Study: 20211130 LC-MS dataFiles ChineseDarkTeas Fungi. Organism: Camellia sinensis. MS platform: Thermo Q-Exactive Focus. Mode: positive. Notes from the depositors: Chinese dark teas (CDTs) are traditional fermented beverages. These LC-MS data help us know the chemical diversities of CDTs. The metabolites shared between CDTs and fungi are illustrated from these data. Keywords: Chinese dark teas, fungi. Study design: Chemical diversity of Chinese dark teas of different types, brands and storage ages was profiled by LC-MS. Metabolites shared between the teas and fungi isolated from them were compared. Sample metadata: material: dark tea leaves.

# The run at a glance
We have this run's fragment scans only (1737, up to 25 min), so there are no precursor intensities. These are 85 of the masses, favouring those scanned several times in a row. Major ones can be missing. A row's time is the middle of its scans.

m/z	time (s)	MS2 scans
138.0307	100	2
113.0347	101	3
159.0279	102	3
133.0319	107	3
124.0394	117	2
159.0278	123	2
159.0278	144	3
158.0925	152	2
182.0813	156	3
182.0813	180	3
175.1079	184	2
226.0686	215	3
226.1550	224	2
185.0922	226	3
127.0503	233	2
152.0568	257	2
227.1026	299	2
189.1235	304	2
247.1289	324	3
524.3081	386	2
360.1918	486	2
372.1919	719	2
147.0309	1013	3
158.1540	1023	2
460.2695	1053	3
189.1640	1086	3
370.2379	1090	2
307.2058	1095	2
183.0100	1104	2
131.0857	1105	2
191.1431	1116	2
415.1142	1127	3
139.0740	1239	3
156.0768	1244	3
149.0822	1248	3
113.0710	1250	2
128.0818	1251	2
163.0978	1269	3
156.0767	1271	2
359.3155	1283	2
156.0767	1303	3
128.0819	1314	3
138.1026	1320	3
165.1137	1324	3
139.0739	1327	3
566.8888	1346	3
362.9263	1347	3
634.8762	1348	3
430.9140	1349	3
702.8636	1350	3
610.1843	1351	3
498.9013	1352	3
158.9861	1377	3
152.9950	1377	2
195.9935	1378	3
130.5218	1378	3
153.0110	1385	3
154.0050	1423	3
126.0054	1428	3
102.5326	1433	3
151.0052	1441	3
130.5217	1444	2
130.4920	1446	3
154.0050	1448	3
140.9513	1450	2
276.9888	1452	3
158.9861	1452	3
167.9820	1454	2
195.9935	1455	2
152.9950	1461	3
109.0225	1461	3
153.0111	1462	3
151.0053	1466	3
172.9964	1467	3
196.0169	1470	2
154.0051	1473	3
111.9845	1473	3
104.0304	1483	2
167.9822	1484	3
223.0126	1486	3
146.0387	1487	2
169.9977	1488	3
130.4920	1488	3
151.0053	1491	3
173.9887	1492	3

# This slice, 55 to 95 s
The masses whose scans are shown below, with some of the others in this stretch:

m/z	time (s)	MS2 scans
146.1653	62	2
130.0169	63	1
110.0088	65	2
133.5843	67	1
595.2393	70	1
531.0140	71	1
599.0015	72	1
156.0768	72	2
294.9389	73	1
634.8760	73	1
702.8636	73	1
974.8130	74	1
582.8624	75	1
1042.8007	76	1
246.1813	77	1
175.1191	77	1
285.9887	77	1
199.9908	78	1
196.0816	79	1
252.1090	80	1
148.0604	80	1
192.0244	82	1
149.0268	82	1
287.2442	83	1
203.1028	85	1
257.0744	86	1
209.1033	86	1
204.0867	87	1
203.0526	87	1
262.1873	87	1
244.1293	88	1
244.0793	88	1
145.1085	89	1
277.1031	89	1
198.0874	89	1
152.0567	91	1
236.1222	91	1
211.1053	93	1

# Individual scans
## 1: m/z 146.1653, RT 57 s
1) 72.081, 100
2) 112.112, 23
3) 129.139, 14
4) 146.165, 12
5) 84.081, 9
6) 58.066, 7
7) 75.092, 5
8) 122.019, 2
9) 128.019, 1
Level 2: spermidine | C7H19N3 | [M+H]+ | NCCCCNCCCN. (Organonitrogen compounds).
Assigned peaks:
- 58.066 C3H8N+ loss of C4H12N2
- 72.081 C4H10N+ from *CCCCN
- 75.092 C3H11N2+ loss of C4H9N
- 129.139 C7H17N2+ loss of NH3
- 146.165 C7H20N3+ (precursor)

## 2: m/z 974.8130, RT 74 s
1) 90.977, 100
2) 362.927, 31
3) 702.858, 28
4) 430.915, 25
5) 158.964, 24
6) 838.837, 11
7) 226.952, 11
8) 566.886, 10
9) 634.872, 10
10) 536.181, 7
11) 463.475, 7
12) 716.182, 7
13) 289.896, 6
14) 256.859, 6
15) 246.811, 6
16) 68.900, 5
Reads as salt cluster ion.

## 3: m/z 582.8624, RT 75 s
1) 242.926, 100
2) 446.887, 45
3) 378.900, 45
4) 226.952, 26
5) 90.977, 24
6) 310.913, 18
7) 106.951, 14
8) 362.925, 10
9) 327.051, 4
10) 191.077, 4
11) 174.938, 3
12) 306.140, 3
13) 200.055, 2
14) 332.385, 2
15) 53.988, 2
Reads as inorganic or metal-containing ion.

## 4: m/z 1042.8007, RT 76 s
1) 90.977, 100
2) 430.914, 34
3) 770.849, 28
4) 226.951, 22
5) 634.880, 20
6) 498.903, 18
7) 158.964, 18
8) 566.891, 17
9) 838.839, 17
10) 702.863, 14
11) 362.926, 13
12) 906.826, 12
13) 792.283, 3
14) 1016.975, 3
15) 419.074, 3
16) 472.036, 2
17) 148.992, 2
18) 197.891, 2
Reads as salt cluster ion.

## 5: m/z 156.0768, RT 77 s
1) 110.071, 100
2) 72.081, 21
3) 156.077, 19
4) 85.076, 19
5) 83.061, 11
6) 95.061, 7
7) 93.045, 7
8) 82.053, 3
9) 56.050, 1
[M+H]+, C6H9N3O2, NC(Cc1cnc[nH]1)C(=O)O, histidine [level 2] No standard was run, so an isomer is possible.
Assigned peaks:
- 56.050 C3H6N+ loss of C3H4N2O2
- 83.061 C4H7N2+ from *Cc1cnc[nH]1
- 93.045 C5H5N2+ loss of CH5NO2
- 95.061 C5H7N2+ loss of CH3NO2
- 110.071 C5H8N3+ histidine immonium
- 156.077 C6H10N3O2+ (precursor)

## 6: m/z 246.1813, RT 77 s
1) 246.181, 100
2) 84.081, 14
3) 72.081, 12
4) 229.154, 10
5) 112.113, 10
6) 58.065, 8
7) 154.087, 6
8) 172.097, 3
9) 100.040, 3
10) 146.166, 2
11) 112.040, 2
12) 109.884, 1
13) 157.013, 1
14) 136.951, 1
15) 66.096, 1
[M+H]+ of C11H23N3O3, probably N8-succinylspermidine, NCCCNCCCCNC(=O)CCC(=O)O. Class: Carboxylic acids and derivatives.
Chance of each structure for C11H23N3O3 [M+H]+:
- N8-succinylspermidine, NCCCNCCCCNC(=O)CCC(=O)O, p=0.75
- none of these, p=0.25
Assigned peaks:
- 58.065 C3H8N+ loss of C8H16N2O3
- 72.081 C4H10N+ loss of C7H14N2O3
- 84.081 C5H10N+ loss of C6H14N2O3
- 100.040 C4H6NO2+ loss of C7H18N2O
- 112.040 C5H6NO2+
- 112.113 C7H14N+ loss of C4H10N2O3
- 146.166 C7H20N3+ from *NCCCCNCCCN
- 154.087 C8H12NO2+
- 172.097 C8H14NO3+ from *CCCCNC(=O)CCC(=O)O
- 229.154 C11H21N2O3+ loss of NH3
- 246.181 C11H24N3O3+ (precursor)

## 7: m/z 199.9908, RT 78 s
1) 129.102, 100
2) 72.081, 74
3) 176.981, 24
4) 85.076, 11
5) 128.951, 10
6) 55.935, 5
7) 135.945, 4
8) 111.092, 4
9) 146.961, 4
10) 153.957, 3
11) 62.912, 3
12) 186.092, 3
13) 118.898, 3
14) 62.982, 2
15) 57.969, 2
No confident match or formula.

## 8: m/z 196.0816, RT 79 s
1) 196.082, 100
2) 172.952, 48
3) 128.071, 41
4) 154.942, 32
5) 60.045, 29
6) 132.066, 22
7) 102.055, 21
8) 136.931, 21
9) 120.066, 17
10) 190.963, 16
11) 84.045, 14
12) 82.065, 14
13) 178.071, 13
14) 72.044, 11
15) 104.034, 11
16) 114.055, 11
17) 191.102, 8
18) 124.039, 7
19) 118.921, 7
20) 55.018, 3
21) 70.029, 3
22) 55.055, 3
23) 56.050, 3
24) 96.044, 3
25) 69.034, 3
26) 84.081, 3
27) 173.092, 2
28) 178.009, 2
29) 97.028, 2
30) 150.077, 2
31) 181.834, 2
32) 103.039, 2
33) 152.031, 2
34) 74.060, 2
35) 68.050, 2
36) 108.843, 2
Best ion formula, uncertain: C6H14NO6+.

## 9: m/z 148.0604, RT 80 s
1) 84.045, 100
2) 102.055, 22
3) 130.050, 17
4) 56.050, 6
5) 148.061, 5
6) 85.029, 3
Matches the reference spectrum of glutamic acid. Formula C5H9NO4, ion [M+H]+, structure NC(CCC(=O)O)C(=O)O. Isomers are not excluded.
Assigned peaks:
- 56.050 C3H6N+ loss of C2H4O4
- 84.045 C4H6NO+ loss of CH2O2 + H2O
- 85.029 C4H5O2+ loss of CH5NO2
- 102.055 C4H8NO2+ loss of CH2O2
- 130.050 C5H8NO3+ loss of H2O
- 148.061 C5H10NO4+ (precursor)

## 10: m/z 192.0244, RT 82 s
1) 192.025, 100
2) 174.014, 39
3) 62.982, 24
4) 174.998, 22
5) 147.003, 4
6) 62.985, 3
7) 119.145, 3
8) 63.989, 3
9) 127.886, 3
Elutes with scan 9, and the two masses fit one molecule, C5H9NO4, as [M+H]+ there and [M+2Na-H]+ here. From this scan alone: Neutral losses: NH3 to 174.998, H2O to 174.014, C5H7NO3 to 62.982.

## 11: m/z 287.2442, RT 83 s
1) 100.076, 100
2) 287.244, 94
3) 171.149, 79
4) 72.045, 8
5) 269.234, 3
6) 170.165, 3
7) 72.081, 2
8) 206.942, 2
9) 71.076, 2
[M+H]+ of C14H30N4O2, probably N1,N12-Diacetylspermine, CC(=O)NCCCNCCCCNCCCNC(C)=O.
Chance of each structure for C14H30N4O2 [M+H]+:
- N1,N12-Diacetylspermine, CC(=O)NCCCNCCCCNCCCNC(C)=O, p=0.73
- none of these, p=0.27
Assigned peaks:
- 72.045 C3H6NO+
- 100.076 C5H10NO+ from *CCCNC(C)=O
- 171.149 C9H19N2O+ from *CCCCNCCCNC(C)=O
- 287.244 C14H31N4O2+ (precursor)

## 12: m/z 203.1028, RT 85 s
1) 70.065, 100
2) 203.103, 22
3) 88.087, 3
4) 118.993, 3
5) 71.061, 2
Best ion formula, uncertain: C8H15N2O4+. Class: Carboxylic acids and derivatives.
Assigned peaks:
- 70.065 C4H8N+ loss of C4H7NO4
- 203.103 C8H15N2O4+ (precursor)

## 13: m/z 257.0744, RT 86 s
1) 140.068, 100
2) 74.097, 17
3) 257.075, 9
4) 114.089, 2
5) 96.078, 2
Best ion formula, uncertain: C8H14N2NaO6+.
Assigned peaks:
- 74.097 C4H12N+ loss of C4H2NNaO6
- 140.068 C5H11NNaO2+ loss of C3H3NO4
- 257.075 C8H14N2NaO6+ (precursor)

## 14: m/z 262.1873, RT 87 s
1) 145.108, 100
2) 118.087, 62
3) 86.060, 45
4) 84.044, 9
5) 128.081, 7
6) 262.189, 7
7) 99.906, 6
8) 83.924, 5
Ranked ion formulas (unconfirmed): C10H24N5O3+, score 0.70. If right, neutral C10H23N5O3, [M+H]+. Under C10H24N5O3+: assigned product ions: 145.108 C5H13N4O+, 128.081 C5H10N3O+, 118.087 C5H12NO2+, 86.060 C4H8NO+, 84.044 C4H6NO+.

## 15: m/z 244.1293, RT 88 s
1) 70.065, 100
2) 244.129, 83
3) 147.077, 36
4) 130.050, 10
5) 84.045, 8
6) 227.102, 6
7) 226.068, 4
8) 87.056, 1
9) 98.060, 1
[M+H]+ of C10H17N3O4; probably Pro-Gln, NC(=O)CCC(NC(=O)C1CCCN1)C(=O)O or a near isomer.
Assigned peaks:
- 70.065 C4H8N+ loss of C6H10N2O4
- 84.045 C4H6NO+ loss of C6H12N2O3
- 130.050 C5H8NO3+ loss of C5H10N2O
- 147.077 C5H11N2O3+ loss of C5H7NO
- 244.129 C10H18N3O4+ (precursor)

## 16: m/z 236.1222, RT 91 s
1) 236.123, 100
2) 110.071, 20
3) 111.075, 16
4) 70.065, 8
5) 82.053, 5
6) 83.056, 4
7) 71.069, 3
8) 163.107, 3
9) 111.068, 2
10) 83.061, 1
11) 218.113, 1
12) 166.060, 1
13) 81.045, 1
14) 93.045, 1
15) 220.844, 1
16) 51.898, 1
[M+H]+ of C11H14N4O2, probably Cyclo(his-pro), O=C1C(Cc2cnc[nH]2)N=C(O)C2CCCN12. Class: Carboxylic acids and derivatives. The selected precursor is its M+1 isotope peak.

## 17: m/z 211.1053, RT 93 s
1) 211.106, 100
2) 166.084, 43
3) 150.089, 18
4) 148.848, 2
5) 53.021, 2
Likely formula C8H16N2O3 ([M+Na]+, ion C8H16N2NaO3+). Class: Carboxylic acids and derivatives.
Chance of each structure for C8H16N2O3 [M+Na]+:
- N-alpha-acetyllysine, CC(=O)NC(CCCCN)C(=O)O, p=0.27
- none of these, p=0.73
Assigned peaks:
- 150.089 C7H13NNaO+ loss of CH3NO2
- 166.084 C7H13NNaO2+ loss of CH3NO
- 211.106 C8H16N2NaO3+ (precursor)

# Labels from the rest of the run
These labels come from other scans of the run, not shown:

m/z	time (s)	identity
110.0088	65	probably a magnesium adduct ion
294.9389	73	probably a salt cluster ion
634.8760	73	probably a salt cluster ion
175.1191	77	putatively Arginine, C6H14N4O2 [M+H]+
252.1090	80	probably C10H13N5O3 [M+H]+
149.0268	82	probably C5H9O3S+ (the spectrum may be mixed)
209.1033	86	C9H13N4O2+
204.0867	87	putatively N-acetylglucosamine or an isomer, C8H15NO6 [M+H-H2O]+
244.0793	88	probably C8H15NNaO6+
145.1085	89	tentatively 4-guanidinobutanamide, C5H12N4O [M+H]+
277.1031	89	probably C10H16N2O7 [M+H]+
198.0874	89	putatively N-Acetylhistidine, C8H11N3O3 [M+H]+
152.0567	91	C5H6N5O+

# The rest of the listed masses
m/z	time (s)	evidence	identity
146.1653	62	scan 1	putatively spermidine, C7H19N3 [M+H]+
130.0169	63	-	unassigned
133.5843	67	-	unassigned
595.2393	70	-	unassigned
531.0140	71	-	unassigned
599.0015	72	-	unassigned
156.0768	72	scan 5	putatively histidine, C6H9N3O2 [M+H]+
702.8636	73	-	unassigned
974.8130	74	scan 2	probably a salt cluster ion
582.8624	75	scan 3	probably an inorganic or metal-containing ion
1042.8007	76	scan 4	probably a salt cluster ion
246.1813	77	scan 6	likely N8-succinylspermidine, C11H23N3O3 [M+H]+
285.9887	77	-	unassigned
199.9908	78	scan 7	unassigned
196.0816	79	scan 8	tentatively C6H14NO6+
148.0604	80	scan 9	putatively glutamic acid, C5H9NO4 [M+H]+
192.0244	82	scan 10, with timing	probably [M+2Na-H]+ of the molecule that gives 148.0604 (putatively glutamic acid)
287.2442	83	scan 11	likely N1,N12-Diacetylspermine, C14H30N4O2 [M+H]+
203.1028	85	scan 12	tentatively C8H15N2O4+
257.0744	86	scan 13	tentatively C8H14N2NaO6+
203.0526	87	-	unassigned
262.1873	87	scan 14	unassigned
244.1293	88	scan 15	likely Pro-Gln or an isomer, C10H17N3O4 [M+H]+
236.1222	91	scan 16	perhaps an isotope peak of C11H15N4O2+
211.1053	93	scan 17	probably C8H16N2O3 [M+Na]+

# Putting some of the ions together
- At 80 s, 2 masses probably come from one molecule, putatively glutamic acid (C5H9NO4): 148.0604 [M+H]+ and 192.0244 [M+2Na-H]+.